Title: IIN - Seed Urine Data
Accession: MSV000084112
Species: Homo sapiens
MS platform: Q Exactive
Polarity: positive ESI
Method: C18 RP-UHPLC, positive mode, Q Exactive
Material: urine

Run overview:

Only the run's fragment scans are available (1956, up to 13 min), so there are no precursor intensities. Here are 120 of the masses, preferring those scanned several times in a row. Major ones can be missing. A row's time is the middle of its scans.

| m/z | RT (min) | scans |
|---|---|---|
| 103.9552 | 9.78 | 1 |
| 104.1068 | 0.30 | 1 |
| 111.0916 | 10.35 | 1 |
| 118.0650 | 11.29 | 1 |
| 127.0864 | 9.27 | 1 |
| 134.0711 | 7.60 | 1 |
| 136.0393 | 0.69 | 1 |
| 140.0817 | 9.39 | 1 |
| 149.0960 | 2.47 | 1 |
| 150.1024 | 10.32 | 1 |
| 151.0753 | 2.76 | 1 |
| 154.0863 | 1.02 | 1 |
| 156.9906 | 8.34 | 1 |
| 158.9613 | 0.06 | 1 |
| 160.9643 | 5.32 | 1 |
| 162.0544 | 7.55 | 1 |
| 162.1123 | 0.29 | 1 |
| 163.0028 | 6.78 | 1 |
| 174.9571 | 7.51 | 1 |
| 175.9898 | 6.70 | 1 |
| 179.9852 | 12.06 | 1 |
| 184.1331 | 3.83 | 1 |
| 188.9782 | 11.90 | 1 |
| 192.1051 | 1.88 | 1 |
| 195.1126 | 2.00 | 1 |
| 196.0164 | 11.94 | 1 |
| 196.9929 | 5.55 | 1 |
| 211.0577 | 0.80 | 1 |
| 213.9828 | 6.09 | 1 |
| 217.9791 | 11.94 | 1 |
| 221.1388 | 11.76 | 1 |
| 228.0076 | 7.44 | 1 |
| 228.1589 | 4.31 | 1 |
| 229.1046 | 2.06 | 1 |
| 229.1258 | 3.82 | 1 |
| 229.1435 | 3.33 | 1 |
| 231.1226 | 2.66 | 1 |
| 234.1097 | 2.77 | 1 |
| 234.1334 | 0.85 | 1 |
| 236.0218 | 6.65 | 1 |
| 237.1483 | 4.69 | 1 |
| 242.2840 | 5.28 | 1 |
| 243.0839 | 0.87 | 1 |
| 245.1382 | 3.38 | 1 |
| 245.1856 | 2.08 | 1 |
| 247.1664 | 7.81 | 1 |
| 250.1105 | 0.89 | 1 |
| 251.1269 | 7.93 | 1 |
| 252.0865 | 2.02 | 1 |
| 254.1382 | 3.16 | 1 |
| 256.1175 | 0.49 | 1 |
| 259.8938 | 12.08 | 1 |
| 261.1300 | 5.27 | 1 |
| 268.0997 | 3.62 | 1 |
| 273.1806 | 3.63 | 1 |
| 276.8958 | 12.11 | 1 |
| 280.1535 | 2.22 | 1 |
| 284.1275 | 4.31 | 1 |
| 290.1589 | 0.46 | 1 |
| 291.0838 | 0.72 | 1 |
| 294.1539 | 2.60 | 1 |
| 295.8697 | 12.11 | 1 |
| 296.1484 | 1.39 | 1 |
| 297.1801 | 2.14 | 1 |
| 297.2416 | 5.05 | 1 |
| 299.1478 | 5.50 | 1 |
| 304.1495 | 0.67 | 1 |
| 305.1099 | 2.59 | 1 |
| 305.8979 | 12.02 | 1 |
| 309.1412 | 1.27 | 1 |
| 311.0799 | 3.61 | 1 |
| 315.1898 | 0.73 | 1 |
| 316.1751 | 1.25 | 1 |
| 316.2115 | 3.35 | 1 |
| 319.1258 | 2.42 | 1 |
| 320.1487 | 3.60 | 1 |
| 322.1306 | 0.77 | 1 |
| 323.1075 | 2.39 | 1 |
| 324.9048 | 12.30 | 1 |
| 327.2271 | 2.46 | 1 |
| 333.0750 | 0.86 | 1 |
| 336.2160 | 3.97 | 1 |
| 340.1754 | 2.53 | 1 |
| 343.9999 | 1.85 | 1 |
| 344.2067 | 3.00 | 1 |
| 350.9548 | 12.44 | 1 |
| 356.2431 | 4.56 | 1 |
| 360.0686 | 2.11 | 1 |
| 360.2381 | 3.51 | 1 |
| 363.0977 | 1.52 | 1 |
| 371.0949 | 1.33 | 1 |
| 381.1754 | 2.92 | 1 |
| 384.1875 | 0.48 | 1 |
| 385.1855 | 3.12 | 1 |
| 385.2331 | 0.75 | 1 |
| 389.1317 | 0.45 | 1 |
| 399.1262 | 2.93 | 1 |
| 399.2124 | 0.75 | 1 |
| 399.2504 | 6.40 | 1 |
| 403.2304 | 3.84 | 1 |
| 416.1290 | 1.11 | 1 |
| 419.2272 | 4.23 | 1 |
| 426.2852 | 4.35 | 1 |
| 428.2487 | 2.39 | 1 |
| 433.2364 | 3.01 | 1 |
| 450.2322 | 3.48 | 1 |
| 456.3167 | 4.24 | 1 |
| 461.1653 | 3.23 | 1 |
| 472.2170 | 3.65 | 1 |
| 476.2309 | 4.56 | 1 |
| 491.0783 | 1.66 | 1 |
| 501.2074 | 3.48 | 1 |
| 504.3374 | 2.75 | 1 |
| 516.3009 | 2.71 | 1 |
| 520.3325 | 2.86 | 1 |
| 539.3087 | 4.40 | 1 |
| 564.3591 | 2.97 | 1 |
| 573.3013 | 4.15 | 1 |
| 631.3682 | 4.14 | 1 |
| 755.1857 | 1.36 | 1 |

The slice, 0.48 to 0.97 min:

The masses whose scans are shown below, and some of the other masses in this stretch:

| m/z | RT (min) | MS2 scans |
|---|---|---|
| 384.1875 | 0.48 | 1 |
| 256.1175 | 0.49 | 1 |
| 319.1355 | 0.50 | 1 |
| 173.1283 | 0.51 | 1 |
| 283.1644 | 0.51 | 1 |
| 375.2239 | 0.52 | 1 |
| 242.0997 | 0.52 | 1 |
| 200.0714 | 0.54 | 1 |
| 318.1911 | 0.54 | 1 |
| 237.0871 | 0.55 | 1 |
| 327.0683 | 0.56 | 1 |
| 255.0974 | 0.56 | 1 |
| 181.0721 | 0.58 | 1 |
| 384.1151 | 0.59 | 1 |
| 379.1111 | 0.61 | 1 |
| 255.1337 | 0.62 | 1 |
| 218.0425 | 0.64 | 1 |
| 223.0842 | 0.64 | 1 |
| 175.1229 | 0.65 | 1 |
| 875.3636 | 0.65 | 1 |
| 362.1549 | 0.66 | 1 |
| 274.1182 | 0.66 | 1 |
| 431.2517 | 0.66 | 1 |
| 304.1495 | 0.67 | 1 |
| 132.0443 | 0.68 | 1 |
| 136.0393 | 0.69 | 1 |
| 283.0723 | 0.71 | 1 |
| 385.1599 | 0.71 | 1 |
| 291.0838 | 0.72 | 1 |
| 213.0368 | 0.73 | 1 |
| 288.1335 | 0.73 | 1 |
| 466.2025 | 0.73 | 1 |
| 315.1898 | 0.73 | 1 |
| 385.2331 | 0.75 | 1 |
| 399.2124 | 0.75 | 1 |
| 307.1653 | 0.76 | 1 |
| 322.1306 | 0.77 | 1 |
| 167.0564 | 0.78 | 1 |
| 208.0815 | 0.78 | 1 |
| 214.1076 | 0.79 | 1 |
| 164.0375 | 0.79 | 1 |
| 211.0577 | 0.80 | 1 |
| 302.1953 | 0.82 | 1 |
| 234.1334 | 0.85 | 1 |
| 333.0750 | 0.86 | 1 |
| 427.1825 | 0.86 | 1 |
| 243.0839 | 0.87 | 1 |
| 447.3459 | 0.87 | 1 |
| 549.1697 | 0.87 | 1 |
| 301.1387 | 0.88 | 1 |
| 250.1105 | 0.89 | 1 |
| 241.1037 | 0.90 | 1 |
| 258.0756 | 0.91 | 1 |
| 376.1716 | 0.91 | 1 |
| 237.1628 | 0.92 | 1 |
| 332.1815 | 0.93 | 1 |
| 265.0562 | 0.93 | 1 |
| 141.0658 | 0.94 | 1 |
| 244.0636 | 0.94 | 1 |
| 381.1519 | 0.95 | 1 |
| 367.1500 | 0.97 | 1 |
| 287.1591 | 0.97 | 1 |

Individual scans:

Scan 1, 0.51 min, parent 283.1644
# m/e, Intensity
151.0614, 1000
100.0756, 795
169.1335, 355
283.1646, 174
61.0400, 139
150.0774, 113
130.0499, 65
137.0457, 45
Small ions: 169.1335 C9H17N2O+, 150.0774 C6H8N5+, 130.0499 C5H8NO3+, 100.0756 C5H10NO+. No confident formula. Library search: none.

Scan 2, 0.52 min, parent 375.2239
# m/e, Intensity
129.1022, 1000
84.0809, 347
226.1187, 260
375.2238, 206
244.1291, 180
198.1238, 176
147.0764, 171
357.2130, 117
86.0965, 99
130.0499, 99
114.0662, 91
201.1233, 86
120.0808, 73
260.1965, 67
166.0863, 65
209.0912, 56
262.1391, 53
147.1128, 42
Precursor loses H2O to 357.2130. Peaks explained: 244.1291 C10H18N3O4+, 226.1187 C10H16N3O3+, 198.1238 C9H16N3O2+, 147.0764 C5H11N2O3+, 129.1022 C6H13N2O+, 84.0809 C5H10N+. [M+H]+ of C16H30N4O6; a weak lead is Leu-Lys-Asp, CC(C)CC(N)C(=O)NC(CCCCN)C(=O)NC(CC(=O)O)C(=O)O or something close to it.

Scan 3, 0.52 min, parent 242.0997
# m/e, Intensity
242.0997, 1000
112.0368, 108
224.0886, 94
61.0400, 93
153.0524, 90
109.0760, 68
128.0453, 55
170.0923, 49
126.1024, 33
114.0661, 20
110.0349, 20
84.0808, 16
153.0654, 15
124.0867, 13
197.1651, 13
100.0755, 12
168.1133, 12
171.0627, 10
Precursor loses H2O to 224.0886. Fragments: 224.0886 C9H15NNaO4+, 153.0524 C6H10NaO3+, 112.0368 C3H7NNaO2+. [M+Na]+ of C9H17NO5; probably pantothenic acid, CC(C)(CO)C(O)C(=O)NCCC(=O)O or a near isomer.
Possible structures for C9H17NO5 [M+Na]+ (probability): pantothenic acid, CC(C)(CO)C(O)C(=O)NCCC(=O)O 40%; none of these 60%

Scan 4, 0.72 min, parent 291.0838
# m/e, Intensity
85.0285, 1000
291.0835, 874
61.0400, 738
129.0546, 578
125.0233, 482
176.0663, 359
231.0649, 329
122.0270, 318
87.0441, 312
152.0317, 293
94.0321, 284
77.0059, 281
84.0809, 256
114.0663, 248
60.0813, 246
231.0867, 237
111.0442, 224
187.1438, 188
Small ions: 129.0546 C6H9O3+, 125.0233 C6H5O3+, 87.0441 C4H7O2+, 85.0285 C4H5O2+, 84.0809 C5H10N+. Often a marker: 85.0285 (the acylcarnitine marker), 84.0809 (lysine or pipecolate immonium); isomers are possible. No confident formula. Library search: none.

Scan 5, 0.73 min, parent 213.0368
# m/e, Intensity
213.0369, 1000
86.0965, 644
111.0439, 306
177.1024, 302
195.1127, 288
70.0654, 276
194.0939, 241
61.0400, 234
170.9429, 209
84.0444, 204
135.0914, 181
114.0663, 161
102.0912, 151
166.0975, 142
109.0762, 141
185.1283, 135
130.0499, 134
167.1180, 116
Small ions: 111.0439 C6H7O2+. No confident formula. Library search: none.

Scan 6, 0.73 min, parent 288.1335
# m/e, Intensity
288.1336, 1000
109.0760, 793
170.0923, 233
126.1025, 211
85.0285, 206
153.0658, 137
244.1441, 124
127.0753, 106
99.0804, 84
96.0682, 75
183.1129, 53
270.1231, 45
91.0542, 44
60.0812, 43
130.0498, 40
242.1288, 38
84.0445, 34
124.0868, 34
Precursor loses CO2 to 244.1441. Tentative composition C15H18N3O3+. This scan alone may not settle the call.

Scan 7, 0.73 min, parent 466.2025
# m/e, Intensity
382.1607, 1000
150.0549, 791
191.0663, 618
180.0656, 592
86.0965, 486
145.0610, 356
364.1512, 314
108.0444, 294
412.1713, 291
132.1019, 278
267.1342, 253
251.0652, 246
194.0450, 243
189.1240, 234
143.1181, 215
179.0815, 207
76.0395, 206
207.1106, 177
Precursor loses 3 H2O to 412.1713. Fragment formulas: 382.1607 C17H24N3O7+, 191.0663 C6H11N2O5+, 180.0656 C9H10NO3+, 150.0549 C8H8NO2+. Ion C18H32N3O11+, likely [M+H]+ of C18H31N3O11; structure open. Likely class: Carboxylic acids and derivatives.

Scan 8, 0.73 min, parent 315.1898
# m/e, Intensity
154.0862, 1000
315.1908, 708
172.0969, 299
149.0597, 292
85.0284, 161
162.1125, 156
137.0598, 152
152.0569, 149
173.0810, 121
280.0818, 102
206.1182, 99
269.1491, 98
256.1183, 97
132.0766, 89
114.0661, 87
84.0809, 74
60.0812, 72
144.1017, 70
Small ions: 173.0810 C8H13O4+, 172.0969 C8H14NO3+, 162.1125 C7H16NO3+, 154.0862 C8H12NO2+, 85.0284 C4H5O2+. Often a marker: 85.0284 (the acylcarnitine marker); isomers are possible. No confident formula. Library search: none.

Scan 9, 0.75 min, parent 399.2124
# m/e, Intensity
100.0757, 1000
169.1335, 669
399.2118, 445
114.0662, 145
Small ions: 169.1335 C9H17N2O+, 114.0662 C4H8N3O+, 100.0757 C5H10NO+. No confident formula. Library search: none.

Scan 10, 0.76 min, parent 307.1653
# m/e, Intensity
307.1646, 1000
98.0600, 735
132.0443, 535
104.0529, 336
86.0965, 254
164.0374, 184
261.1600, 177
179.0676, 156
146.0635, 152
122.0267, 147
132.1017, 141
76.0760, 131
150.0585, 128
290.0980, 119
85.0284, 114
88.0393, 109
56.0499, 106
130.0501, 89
Precursor loses CH2O2 to 261.1600. Tentative composition C16H23N2O4+. This scan alone may not settle the call.

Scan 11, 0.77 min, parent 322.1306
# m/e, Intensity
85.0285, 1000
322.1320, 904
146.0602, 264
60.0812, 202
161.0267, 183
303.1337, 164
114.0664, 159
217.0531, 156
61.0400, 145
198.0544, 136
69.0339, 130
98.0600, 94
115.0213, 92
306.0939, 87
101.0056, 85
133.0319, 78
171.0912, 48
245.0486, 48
Small ions: 114.0664 C4H8N3O+, 98.0600 C5H8NO+, 85.0285 C4H5O2+, 69.0339 C4H5O+, 60.0812 C3H10N+. Often a marker: 85.0285 (the acylcarnitine marker); isomers are possible. No confident formula. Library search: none.

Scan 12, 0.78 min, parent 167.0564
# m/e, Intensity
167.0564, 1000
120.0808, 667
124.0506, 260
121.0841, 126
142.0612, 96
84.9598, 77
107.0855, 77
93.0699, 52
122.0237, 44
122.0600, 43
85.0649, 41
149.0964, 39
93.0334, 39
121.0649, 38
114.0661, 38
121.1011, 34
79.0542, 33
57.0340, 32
Precursor loses HNCO to 124.0506. Fragments: 124.0506 C5H6N3O+, 57.0340 C3H5O+. Ion C6H7N4O2+, likely [M+H]+ of C6H6N4O2; structure open.

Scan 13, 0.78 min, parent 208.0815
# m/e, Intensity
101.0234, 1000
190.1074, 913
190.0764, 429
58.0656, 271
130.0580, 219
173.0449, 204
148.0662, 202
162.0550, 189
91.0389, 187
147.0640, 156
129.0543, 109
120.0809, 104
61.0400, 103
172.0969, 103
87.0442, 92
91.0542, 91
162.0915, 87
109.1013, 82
Precursor loses H2O + NH3 to 173.0449. Peaks explained: 173.0449 C7H9O5+, 101.0234 C4H5O3+, 91.0389 C3H7O3+. Composition C7H14NO6+; not identified further.

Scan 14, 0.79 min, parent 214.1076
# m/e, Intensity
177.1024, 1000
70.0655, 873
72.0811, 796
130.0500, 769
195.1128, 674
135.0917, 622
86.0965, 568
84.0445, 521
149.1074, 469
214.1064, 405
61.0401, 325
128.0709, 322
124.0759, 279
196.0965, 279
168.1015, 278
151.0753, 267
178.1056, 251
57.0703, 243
Precursor loses H2O to 196.0965, CH2O2 to 168.1015. Assigned product ions: 72.0811 C4H10N+, 70.0655 C4H8N+. Ion C10H16NO4+, likely [M+H]+ of C10H15NO4; structure open.

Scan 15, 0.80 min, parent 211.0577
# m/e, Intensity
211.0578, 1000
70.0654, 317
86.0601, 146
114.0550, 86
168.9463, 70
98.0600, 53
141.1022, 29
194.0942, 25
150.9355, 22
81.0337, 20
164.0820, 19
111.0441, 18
Small ions: 111.0441 C6H7O2+, 81.0337 C5H5O+. No confident formula. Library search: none.

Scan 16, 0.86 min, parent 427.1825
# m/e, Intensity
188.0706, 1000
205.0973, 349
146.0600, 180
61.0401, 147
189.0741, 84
Tentative formulas, best first: C18H27N4O8+ 0.12. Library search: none.

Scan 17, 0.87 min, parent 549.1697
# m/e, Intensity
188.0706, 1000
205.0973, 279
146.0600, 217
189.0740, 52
No confident formula. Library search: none.

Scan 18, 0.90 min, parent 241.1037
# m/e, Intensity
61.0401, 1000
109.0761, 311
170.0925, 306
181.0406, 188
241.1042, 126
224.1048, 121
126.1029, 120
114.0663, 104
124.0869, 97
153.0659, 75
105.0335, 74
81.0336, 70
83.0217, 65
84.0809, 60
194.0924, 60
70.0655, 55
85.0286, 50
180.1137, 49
Precursor loses C6H12O6 to 61.0401. Tentative composition C7H17N2O7+. This ion alone may not settle the call.

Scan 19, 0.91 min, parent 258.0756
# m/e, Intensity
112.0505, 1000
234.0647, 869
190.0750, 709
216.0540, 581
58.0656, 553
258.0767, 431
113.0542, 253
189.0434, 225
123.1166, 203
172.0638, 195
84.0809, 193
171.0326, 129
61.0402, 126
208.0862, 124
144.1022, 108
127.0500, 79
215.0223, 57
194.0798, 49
Small ions: 144.1022 C7H14NO2+, 127.0500 C5H7N2O2+, 112.0505 C4H6N3O+, 84.0809 C5H10N+, 58.0656 C3H8N+. Often a marker: 84.0809 (lysine or pipecolate immonium); isomers are possible. No confident formula. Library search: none.

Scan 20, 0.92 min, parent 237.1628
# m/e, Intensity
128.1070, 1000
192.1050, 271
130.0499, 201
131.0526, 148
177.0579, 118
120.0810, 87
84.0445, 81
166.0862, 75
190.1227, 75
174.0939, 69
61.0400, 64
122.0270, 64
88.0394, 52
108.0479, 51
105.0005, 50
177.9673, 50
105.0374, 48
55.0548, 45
Precursor loses C2H7N to 192.1050. Tentative formulas, best first: C10H25N2O2S+ 0.14. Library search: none.

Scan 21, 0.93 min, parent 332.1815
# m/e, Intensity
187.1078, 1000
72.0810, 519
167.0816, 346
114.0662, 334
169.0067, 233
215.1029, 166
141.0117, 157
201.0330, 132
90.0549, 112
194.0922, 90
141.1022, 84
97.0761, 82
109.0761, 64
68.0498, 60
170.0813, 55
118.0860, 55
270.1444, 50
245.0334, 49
Fragments: 187.1078 C8H15N2O3+, 167.0816 C8H11N2O2+, 114.0662 C4H8N3O+, 72.0810 C4H10N+. [M+H]+ of C14H25N3O6; a weak lead is Asp-Val-Val, CC(C)C(NC(=O)C(NC(=O)C(N)CC(=O)O)C(C)C)C(=O)O or something close to it.
Possible structures for C14H25N3O6 [M+H]+ (probability): Asp-Val-Val, CC(C)C(NC(=O)C(NC(=O)C(N)CC(=O)O)C(C)C)C(=O)O 15%; Val-Asp-Val, CC(C)C(N)C(=O)NC(CC(=O)O)C(=O)NC(C(=O)O)C(C)C 3%; none of these 82%

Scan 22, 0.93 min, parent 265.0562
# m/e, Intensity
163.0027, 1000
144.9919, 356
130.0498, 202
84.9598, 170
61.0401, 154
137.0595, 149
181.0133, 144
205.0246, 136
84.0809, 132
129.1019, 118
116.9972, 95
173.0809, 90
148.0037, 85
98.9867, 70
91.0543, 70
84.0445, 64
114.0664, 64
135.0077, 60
Small ions: 130.0498 C5H8NO3+, 129.1019 C6H13N2O+, 114.0664 C4H8N3O+, 84.0445 C4H6NO+. No confident formula. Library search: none.

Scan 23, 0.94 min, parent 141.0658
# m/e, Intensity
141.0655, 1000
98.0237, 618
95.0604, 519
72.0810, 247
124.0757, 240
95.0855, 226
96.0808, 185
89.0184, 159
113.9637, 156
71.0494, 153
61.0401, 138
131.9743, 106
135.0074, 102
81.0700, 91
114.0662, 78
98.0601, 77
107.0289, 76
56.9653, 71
Precursor loses HNCO to 98.0601, CH2O2 to 95.0604. Fragment formulas: 98.0601 C5H8NO+, 98.0237 C4H4NO2+, 95.0604 C5H7N2+, 71.0494 C4H7O+. Ion C6H9N2O2+, likely [M+H]+ of C6H8N2O2; structure open.

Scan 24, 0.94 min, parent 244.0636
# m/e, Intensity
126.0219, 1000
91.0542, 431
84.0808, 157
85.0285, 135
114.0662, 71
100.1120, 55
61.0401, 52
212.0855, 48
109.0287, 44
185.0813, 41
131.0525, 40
Assigned ions: 185.0813 C9H13O4+, 126.0219 C2H8NO3S+, 109.0287 C6H5O2+, 91.0542 C7H7+, 85.0285 C4H5O2+, 84.0808 C5H10N+. Tentatively phenylacetyltaurine, O=C(Cc1ccccc1)NCCS(=O)(=O)O (C10H13NO4S, [M+H]+).
Possible structures for C10H13NO4S [M+H]+ (probability): phenylacetyltaurine, O=C(Cc1ccccc1)NCCS(=O)(=O)O 57%; none of these 43%

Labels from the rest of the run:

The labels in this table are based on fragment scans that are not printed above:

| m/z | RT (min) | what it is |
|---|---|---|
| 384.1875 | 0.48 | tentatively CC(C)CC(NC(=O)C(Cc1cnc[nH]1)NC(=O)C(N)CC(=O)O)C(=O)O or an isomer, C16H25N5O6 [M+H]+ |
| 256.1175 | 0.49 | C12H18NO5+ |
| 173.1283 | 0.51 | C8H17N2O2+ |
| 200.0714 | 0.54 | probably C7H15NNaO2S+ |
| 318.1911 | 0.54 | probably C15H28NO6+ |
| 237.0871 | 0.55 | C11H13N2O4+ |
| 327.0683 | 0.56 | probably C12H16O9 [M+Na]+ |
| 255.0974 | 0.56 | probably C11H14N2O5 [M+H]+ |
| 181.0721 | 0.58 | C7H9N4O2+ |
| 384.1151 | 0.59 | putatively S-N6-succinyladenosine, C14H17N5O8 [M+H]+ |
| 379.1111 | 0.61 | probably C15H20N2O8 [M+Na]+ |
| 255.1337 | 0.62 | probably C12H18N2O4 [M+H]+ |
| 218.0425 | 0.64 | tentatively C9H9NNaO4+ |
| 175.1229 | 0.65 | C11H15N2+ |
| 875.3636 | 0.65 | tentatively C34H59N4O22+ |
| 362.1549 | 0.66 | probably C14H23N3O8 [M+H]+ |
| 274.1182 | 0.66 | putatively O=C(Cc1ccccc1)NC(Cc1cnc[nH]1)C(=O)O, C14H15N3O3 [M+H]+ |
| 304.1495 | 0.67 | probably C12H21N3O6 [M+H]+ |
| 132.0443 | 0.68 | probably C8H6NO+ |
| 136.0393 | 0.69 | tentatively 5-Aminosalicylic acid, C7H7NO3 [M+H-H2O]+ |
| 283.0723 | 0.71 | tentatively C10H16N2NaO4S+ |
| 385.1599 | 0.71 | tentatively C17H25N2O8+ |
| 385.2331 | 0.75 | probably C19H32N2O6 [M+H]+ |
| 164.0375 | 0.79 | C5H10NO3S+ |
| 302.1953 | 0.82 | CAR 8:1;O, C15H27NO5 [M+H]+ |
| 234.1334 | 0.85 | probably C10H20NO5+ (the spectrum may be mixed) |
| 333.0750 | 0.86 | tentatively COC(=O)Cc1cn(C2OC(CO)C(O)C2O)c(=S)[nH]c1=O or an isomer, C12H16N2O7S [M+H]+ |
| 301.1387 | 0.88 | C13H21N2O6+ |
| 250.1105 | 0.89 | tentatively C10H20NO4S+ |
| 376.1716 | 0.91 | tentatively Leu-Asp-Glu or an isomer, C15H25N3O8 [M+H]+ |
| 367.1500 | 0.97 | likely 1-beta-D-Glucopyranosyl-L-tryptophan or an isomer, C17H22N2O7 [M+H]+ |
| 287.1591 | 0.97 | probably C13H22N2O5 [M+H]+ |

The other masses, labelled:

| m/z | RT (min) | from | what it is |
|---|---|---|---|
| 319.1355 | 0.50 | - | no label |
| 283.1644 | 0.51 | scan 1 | no label |
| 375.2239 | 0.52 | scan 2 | tentatively Leu-Lys-Asp or an isomer, C16H30N4O6 [M+H]+ |
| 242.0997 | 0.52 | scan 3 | likely pantothenic acid or an isomer, C9H17NO5 [M+Na]+ |
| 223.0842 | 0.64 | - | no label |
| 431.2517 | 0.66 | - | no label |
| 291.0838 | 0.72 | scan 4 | no label |
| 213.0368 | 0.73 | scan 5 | no label |
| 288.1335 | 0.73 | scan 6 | tentatively C15H18N3O3+ |
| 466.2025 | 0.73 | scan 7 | probably C18H31N3O11 [M+H]+ |
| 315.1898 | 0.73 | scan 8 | no label |
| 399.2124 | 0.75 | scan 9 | no label |
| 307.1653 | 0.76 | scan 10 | tentatively C16H23N2O4+ |
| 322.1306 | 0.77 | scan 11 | no label |
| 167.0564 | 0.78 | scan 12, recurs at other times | probably C6H6N4O2 [M+H]+ (perhaps background, or a peak's tail) |
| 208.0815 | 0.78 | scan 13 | probably C7H14NO6+ |
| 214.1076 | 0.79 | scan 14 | probably C10H15NO4 [M+H]+ |
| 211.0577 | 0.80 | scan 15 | no label |
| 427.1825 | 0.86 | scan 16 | no label |
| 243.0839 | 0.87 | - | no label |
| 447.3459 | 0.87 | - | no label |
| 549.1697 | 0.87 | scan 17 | no label |
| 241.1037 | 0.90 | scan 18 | tentatively C7H17N2O7+ |
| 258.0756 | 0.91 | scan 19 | no label |
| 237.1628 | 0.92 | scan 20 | no label |
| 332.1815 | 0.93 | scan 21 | tentatively Asp-Val-Val or an isomer, C14H25N3O6 [M+H]+ |
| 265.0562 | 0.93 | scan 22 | no label |
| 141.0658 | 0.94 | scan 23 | probably C6H8N2O2 [M+H]+ |
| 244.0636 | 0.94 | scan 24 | tentatively phenylacetyltaurine, C10H13NO4S [M+H]+ |
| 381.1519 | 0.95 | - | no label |